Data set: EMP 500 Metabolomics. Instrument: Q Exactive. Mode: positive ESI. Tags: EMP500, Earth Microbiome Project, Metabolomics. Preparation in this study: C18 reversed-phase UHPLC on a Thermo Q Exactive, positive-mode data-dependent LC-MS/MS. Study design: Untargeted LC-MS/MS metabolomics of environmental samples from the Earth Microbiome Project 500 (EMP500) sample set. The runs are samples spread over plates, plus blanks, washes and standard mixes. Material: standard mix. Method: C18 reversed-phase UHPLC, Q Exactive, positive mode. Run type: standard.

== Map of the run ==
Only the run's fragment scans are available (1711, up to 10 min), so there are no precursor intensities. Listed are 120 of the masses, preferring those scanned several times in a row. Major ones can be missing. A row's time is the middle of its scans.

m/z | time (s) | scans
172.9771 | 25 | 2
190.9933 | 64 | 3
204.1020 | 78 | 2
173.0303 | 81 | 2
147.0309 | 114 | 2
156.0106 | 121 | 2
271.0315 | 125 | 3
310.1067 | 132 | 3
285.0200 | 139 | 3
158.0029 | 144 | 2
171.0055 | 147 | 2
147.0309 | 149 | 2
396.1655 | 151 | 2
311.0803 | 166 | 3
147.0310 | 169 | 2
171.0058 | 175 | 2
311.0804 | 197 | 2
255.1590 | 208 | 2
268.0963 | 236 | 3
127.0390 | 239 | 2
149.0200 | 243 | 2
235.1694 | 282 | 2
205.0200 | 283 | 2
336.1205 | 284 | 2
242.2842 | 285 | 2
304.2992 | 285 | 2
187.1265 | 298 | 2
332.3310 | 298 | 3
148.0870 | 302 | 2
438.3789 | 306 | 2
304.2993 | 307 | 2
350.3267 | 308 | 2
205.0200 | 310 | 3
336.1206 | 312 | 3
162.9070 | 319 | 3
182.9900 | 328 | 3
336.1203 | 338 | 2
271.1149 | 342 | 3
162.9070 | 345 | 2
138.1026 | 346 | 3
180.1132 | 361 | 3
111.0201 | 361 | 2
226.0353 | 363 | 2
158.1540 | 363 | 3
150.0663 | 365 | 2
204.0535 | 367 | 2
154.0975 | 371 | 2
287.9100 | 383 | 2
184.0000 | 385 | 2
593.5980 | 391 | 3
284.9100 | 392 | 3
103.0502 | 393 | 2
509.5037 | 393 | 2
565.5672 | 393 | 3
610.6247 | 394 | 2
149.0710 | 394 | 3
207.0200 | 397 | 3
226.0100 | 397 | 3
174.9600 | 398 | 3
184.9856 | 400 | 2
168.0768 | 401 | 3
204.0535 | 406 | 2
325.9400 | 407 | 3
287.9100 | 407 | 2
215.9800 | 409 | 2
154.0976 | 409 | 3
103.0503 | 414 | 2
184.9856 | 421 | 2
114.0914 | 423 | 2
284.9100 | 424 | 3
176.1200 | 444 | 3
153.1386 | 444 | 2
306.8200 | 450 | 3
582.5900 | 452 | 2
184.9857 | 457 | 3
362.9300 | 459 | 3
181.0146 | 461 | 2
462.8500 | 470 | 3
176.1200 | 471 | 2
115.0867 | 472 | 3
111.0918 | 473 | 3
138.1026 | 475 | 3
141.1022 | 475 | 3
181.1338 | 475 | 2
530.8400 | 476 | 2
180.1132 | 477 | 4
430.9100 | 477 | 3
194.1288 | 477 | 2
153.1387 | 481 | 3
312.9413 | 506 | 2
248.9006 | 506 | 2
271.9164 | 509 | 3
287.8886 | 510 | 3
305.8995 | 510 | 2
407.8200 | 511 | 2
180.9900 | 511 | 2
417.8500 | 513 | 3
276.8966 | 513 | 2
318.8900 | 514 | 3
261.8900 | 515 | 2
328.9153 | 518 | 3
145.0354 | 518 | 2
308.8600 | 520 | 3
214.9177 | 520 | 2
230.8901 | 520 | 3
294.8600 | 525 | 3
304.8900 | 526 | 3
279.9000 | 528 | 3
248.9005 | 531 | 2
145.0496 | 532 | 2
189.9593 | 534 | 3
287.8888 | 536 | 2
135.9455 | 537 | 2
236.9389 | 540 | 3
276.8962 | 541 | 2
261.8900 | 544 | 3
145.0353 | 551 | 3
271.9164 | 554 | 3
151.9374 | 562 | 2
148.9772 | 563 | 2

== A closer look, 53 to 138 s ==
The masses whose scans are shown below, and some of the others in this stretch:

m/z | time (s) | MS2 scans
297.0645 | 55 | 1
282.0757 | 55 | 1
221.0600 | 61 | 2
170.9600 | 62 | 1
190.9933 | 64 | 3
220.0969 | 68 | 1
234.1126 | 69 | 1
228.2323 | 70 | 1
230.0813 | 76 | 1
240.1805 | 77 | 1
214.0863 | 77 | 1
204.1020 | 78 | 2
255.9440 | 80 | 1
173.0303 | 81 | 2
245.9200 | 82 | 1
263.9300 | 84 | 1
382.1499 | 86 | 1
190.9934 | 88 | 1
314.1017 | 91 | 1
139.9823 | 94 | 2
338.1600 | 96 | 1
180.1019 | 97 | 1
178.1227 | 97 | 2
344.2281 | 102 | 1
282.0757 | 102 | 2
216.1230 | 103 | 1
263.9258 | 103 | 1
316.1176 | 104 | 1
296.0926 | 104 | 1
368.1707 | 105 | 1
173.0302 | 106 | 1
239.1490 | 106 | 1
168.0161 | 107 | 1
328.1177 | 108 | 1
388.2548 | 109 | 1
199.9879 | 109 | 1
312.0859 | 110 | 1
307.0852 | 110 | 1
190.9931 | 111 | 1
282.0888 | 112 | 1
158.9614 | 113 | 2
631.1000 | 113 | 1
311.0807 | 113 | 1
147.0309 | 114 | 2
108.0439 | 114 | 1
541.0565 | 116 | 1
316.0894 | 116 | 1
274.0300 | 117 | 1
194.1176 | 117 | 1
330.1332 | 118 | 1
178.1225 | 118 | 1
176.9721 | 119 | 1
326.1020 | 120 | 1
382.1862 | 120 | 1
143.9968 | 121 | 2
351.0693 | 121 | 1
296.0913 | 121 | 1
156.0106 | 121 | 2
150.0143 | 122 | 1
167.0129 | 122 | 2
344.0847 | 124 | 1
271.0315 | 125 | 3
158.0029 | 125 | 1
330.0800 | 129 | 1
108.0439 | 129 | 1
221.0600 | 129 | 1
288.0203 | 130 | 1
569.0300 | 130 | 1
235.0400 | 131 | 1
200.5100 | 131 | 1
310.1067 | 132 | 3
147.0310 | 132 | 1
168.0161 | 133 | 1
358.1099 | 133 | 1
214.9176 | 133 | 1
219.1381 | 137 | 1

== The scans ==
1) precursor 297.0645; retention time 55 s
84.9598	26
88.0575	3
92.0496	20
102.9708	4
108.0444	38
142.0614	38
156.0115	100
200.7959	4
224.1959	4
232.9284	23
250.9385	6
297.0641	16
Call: Ion C11H13N4O4S+, likely [M+H]+ of C11H12N4O4S; structure open. Class: Benzene and substituted derivatives.
Peaks:
- m/z 297.0641 precursor
- m/z 156.0115 C6H6NO2S+
- m/z 142.0614 C5H8N3O2+
- m/z 108.0444 C6H6NO+
- m/z 92.0496 C6H6N+
Chance of each structure for C11H12N4O4S [M+H]+:
- COc1cc(NS(=O)(=O)c2ccc(N)cc2)[nH]c(=O)n1 0.15
- COc1cnc(NS(=O)(=O)c2ccc(N)cc2)[nH]c1=O 0.04
- other 0.81

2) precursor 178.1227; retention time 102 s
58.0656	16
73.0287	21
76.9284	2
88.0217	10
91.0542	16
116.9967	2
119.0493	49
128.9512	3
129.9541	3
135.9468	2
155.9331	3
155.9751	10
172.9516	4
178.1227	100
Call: The ion is C11H16NO+.
Peaks:
- m/z 178.1227 precursor
- m/z 119.0493 C8H7O+
- m/z 91.0542 C7H7+
- m/z 58.0656 C3H8N+
Chance of each structure for C11H16NO [M]+:
- trimethyl(phenacyl)azanium, C[N+](C)(C)CC(=O)c1ccccc1 0.40
- (2-formylphenyl)methyl-trimethylazanium, C[N+](C)(C)Cc1ccccc1C=O 0.14
- (3-formylphenyl)methyl-trimethylazanium, C[N+](C)(C)Cc1cccc(C=O)c1 0.10
- (4-formylphenyl)methyl-trimethylazanium, C[N+](C)(C)Cc1ccc(C=O)cc1 0.03
- other 0.33

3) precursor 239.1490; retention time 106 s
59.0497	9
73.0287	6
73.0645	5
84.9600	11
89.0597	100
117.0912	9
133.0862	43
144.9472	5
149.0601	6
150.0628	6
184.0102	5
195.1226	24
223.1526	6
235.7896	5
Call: Likely pentaethylene glycol, OCCOCCOCCOCCOCCO or a close isomer (C10H22O6, [M+H]+).
Peaks:
- m/z 195.1226 C8H19O5+
- m/z 133.0862 C6H13O3+
- m/z 117.0912 C6H13O2+
- m/z 89.0597 C4H9O2+
- m/z 73.0645 C4H9O+
- m/z 73.0287 C3H5O2+
- m/z 59.0497 C3H7O+
Chance of each structure for C10H22O6 [M+H]+:
- pentaethylene glycol, OCCOCCOCCOCCOCCO 0.40
- other 0.60

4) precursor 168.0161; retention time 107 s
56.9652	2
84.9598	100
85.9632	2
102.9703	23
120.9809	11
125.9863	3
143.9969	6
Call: Likely inorganic or metal-containing ion.

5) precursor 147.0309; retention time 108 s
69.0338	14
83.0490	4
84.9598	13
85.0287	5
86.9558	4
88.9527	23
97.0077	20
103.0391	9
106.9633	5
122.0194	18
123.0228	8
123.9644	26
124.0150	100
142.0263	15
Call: Small ions: 103.0391 C4H7O3+, 69.0338 C4H5O+. No confident formula. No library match.

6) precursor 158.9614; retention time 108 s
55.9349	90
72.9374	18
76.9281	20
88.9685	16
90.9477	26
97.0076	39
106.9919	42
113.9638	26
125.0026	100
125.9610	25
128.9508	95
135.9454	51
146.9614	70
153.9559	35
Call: Likely salt cluster ion.

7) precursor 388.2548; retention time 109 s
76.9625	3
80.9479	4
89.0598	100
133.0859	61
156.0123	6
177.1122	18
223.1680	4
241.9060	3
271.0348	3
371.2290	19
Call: Likely Octaethylene glycol, OCCOCCOCCOCCOCCOCCOCCOCCO (C16H34O9, [M+NH4]+).
Peaks:
- m/z 371.2290 C16H35O9+
- m/z 177.1122 C8H17O4+
- m/z 133.0859 C6H13O3+
- m/z 89.0598 C4H9O2+
Chance of each structure for C16H34O9 [M+NH4]+:
- Octaethylene glycol, OCCOCCOCCOCCOCCOCCOCCOCCO 0.89
- other 0.11

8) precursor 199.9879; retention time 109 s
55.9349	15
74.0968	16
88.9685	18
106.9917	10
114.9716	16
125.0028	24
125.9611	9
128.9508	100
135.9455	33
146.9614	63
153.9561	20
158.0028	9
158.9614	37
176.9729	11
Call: Likely inorganic or metal-containing ion.

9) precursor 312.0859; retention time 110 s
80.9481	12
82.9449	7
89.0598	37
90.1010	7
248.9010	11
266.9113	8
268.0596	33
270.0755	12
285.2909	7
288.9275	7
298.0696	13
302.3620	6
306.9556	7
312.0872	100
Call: Mass differences fit C2H2O to 270.0755. Small ions: 89.0598 C4H9O2+. No confident formula. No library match.

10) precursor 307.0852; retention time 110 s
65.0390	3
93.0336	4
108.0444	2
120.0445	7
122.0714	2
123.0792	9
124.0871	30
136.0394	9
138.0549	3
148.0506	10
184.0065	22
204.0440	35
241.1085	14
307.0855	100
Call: Likely Cc1cc(C)nc(NS(=O)(=O)c2ccc(NC=O)cc2)n1 (C13H14N4O3S, [M+H]+). Class: Benzene and substituted derivatives.
Peaks:
- m/z 307.0855 precursor
- m/z 241.1085 C13H13N4O+
- m/z 204.0440 C6H10N3O3S+
- m/z 184.0065 C7H6NO3S+
- m/z 148.0506 C7H6N3O+
- m/z 138.0549 C7H8NO2+
- m/z 136.0394 C7H6NO2+
- m/z 124.0871 C6H10N3+
- m/z 123.0792 C6H9N3+•
- m/z 122.0714 C6H8N3+
- m/z 120.0445 C7H6NO+
- m/z 108.0444 C6H6NO+
- m/z 93.0336 C6H5O+
- m/z 65.0390 C5H5+
Chance of each structure for C13H14N4O3S [M+H]+:
- Cc1cc(C)nc(NS(=O)(=O)c2ccc(NC=O)cc2)n1 0.73
- other 0.27

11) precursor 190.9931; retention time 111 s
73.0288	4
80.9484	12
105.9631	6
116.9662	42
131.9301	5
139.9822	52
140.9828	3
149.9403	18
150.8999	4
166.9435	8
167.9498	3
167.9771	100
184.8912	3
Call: Likely inorganic or metal-containing ion.

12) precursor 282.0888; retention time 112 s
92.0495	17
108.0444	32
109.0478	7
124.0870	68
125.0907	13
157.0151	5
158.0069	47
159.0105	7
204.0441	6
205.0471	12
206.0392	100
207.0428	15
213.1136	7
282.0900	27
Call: Small ions: 124.0870 C6H10N3+, 108.0444 C6H6NO+, 92.0495 C6H6N+. No confident formula. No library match.

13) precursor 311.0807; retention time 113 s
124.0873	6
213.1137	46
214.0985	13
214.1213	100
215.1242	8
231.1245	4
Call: Formula candidates: C12H15N4O4S+ 0.70. The first would be C12H14N4O4S as [M+H]+. If C12H15N4O4S+: assigned ions: 214.0985 C12H12N3O+, 213.1137 C12H13N4+, 124.0873 C6H10N3+. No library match.

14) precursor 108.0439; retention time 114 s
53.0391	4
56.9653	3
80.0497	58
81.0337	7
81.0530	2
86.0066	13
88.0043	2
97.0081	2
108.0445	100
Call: Ion formula probably C6H6NO+. May be an in-source fragment.
Peaks:
- m/z 108.0445 precursor
- m/z 81.0337 C5H5O+
- m/z 80.0497 C5H6N+
- m/z 53.0391 C4H5+

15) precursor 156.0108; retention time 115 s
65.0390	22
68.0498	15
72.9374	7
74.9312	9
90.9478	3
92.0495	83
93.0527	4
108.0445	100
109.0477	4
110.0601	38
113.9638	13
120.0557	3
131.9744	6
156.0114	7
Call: Best structure, with high confidence: Sulfanilic acid, Nc1ccc(S(=O)(=O)O)cc1 (C6H7NO3S, [M+H-H2O]+).
Peaks:
- m/z 156.0114 precursor
- m/z 113.9638 C3NO2S+
- m/z 108.0445 C6H6NO+
- m/z 92.0495 C6H6N+
- m/z 68.0498 C4H6N+
- m/z 65.0390 C5H5+
Chance of each structure for C6H7NO3S [M+H-H2O]+:
- Sulfanilic acid, Nc1ccc(S(=O)(=O)O)cc1 0.97
- other 0.03

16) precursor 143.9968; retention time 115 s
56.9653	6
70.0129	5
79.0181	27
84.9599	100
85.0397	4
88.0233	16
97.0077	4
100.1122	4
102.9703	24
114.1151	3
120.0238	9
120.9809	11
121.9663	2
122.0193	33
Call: Likely inorganic or metal-containing ion. A better scan would help confirm this.

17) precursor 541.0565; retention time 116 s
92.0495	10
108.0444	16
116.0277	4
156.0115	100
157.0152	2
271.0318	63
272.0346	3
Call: The ion at 271.0318 would be the monomer if this is a proton-bound dimer. Small ions: 108.0444 C6H6NO+, 92.0495 C6H6N+. No confident formula. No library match.

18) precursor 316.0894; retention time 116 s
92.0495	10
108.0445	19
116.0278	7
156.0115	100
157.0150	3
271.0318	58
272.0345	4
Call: Mass differences fit C2H7N to 271.0318. Small ions: 108.0445 C6H6NO+, 92.0495 C6H6N+. No confident formula. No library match.

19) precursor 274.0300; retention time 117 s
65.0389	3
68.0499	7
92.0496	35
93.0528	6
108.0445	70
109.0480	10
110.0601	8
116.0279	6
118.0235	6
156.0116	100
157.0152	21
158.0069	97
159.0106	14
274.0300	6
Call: Small ions: 108.0445 C6H6NO+, 92.0496 C6H6N+, 68.0499 C4H6N+. No confident formula. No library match.

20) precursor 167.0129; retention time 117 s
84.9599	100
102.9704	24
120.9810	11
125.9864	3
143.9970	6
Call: Likely inorganic or metal-containing ion.

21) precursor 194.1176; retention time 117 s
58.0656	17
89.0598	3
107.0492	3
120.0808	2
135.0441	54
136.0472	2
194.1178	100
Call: Ion C11H16NO2+, likely [M]+ of C11H16NO2; structure open.
Peaks:
- m/z 194.1178 precursor
- m/z 135.0441 C8H7O2+
- m/z 107.0492 C7H7O+
- m/z 58.0656 C3H8N+
Chance of each structure for C11H16NO2 [M]+:
- (4-carboxyphenyl)methyl-trimethylazanium, C[N+](C)(C)Cc1ccc(C(=O)O)cc1 0.57
- (3-carboxyphenyl)methyl-trimethylazanium, C[N+](C)(C)Cc1cccc(C(=O)O)c1 0.06
- other 0.37

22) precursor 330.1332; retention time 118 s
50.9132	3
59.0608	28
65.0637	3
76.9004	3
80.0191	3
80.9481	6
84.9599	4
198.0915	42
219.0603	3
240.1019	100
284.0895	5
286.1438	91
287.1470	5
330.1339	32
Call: Ion C18H20NO5+, likely [M+H]+ of C18H19NO5; structure open.
Peaks:
- m/z 330.1339 precursor
- m/z 286.1438 C17H20NO3+
- m/z 240.1019 C15H14NO2+
- m/z 198.0915 C13H12NO+

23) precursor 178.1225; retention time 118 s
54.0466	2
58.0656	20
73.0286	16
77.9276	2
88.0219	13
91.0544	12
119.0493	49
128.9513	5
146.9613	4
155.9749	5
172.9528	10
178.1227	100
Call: The ion is C11H16NO+.
Peaks:
- m/z 178.1227 precursor
- m/z 119.0493 C8H7O+
- m/z 91.0544 C7H7+
- m/z 58.0656 C3H8N+
Chance of each structure for C11H16NO [M]+:
- trimethyl(phenacyl)azanium, C[N+](C)(C)CC(=O)c1ccccc1 0.40
- (2-formylphenyl)methyl-trimethylazanium, C[N+](C)(C)Cc1ccccc1C=O 0.14
- (3-formylphenyl)methyl-trimethylazanium, C[N+](C)(C)Cc1cccc(C=O)c1 0.10
- (4-formylphenyl)methyl-trimethylazanium, C[N+](C)(C)Cc1ccc(C=O)cc1 0.03
- other 0.33

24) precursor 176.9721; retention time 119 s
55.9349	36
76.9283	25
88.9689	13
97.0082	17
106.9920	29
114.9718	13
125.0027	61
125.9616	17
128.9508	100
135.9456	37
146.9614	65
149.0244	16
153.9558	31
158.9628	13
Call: Likely inorganic or metal-containing ion.

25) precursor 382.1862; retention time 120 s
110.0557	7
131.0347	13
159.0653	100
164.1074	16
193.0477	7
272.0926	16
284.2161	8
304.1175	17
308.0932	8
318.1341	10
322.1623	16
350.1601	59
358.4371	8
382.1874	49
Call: Mass differences fit CH4O to 350.1601. Small ions: 164.1074 C10H14NO+. No confident formula. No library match.

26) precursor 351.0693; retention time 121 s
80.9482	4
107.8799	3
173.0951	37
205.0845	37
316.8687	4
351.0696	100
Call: Formula candidates: C10H16N4O8P+ 0.21. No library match.

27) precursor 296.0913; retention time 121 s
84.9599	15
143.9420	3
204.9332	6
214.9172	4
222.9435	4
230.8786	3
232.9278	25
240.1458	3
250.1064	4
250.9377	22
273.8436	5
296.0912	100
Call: Likely inorganic or metal-containing ion.

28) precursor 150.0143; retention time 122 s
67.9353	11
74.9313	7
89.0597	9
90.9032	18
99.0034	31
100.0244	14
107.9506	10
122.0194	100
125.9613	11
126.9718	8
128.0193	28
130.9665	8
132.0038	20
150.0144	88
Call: Mass differences fit H2O to 132.0038, CO to 122.0194. No confident formula. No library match.

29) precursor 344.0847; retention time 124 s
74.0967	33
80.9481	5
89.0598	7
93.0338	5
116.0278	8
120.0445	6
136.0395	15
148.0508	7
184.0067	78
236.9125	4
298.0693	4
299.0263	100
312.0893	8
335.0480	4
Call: Small ions: 89.0598 C4H9O2+, 74.0967 C4H12N+. Formula candidates: C14H13F3N3O4+ 0.29. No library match.

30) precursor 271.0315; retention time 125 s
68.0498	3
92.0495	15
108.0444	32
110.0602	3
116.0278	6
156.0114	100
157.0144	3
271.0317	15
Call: [M+H]+, C9H10N4O2S2, Nc1ccc(S(=O)(=O)Nc2nnc(C)s2)cc1, sulfamethizole [level 2]. Belongs to Benzenoids > Benzene and substituted derivatives.
Peaks:
- m/z 271.0317 precursor
- m/z 156.0114 C6H6NO2S+
- m/z 116.0278 C3H6N3S+
- m/z 110.0602 C6H8NO+
- m/z 108.0444 C6H6NO+
- m/z 92.0495 C6H6N+

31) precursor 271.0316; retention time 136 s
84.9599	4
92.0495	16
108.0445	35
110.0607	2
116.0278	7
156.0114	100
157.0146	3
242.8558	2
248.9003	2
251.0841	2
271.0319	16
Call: Putatively sulfamethizole (C9H10N4O2S2, [M+H]+): c1(C)nnc(NS(=O)(=O)c2ccc(N)cc2)s1.
Peaks:
- m/z 271.0319 precursor
- m/z 156.0114 C6H6NO2S+
- m/z 116.0278 C3H6N3S+
- m/z 110.0607 C6H8NO+
- m/z 108.0445 C6H6NO+
- m/z 92.0495 C6H6N+

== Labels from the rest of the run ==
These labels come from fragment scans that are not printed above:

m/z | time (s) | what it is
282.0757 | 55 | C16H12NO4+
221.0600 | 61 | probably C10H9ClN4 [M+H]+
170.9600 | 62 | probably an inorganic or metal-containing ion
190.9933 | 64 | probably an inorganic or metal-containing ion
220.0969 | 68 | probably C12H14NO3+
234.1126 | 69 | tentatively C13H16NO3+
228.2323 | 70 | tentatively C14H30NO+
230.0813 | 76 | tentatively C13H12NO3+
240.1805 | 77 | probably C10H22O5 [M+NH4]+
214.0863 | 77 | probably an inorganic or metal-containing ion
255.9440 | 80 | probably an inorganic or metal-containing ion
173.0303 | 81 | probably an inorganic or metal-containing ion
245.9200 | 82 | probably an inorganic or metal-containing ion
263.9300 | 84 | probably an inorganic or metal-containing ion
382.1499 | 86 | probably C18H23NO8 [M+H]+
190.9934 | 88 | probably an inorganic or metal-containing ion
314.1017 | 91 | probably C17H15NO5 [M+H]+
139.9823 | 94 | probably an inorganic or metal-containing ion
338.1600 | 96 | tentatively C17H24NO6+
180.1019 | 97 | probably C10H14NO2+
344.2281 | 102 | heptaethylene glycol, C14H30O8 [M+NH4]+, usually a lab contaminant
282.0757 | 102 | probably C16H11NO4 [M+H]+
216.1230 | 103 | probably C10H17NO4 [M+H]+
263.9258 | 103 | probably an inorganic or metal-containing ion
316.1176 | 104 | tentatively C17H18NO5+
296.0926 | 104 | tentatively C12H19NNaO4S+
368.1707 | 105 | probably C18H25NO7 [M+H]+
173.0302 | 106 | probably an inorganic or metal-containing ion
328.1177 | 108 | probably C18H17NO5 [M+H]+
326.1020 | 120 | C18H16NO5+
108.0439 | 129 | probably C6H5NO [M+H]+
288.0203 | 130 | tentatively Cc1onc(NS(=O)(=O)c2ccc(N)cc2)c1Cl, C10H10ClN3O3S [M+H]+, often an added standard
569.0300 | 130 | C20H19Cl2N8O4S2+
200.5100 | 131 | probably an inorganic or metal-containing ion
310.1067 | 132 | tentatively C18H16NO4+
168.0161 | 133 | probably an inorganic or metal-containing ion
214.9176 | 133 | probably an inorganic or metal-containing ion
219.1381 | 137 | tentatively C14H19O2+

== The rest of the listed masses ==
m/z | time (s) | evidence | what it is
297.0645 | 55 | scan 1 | probably C11H12N4O4S [M+H]+
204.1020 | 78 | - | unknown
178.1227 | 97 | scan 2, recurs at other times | C11H16NO+ (perhaps background, or a peak's tail)
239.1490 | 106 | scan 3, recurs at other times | likely pentaethylene glycol or an isomer, C10H22O6 [M+H]+, usually a lab contaminant (perhaps background, or a peak's tail)
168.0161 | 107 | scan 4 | probably an inorganic or metal-containing ion
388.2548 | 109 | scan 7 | likely Octaethylene glycol, C16H34O9 [M+NH4]+, usually a lab contaminant
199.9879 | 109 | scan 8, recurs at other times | probably an inorganic or metal-containing ion (perhaps background, or a peak's tail)
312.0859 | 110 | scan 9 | unknown
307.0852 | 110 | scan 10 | likely Cc1cc(C)nc(NS(=O)(=O)c2ccc(NC=O)cc2)n1, C13H14N4O3S [M+H]+
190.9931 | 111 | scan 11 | probably an inorganic or metal-containing ion
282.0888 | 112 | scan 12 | unknown
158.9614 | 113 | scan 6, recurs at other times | probably a salt cluster ion (perhaps background, or a peak's tail)
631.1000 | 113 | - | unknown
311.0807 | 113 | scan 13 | unknown
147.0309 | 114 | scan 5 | unknown
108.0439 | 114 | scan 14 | tentatively C6H6NO+
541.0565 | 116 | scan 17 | unknown
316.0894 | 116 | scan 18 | unknown
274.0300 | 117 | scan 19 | unknown
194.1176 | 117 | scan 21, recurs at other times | probably C11H16NO2 [M]+ (perhaps background, or a peak's tail)
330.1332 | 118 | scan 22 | probably C18H19NO5 [M+H]+
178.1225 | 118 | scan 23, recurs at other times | C11H16NO+ (perhaps background, or a peak's tail)
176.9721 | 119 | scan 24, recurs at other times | probably an inorganic or metal-containing ion (perhaps background, or a peak's tail)
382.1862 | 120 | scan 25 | unknown
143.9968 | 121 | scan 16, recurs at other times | probably an inorganic or metal-containing ion (perhaps background, or a peak's tail)
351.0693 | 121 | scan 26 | unknown
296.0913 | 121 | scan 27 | probably an inorganic or metal-containing ion
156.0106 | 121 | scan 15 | Sulfanilic acid, C6H7NO3S [M+H-H2O]+, usually a lab contaminant
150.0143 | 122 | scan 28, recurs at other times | unknown (perhaps background, or a peak's tail)
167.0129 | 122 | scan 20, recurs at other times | probably an inorganic or metal-containing ion (perhaps background, or a peak's tail)
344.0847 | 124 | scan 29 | unknown
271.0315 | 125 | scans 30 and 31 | putatively sulfamethizole, C9H10N4O2S2 [M+H]+, often an added standard
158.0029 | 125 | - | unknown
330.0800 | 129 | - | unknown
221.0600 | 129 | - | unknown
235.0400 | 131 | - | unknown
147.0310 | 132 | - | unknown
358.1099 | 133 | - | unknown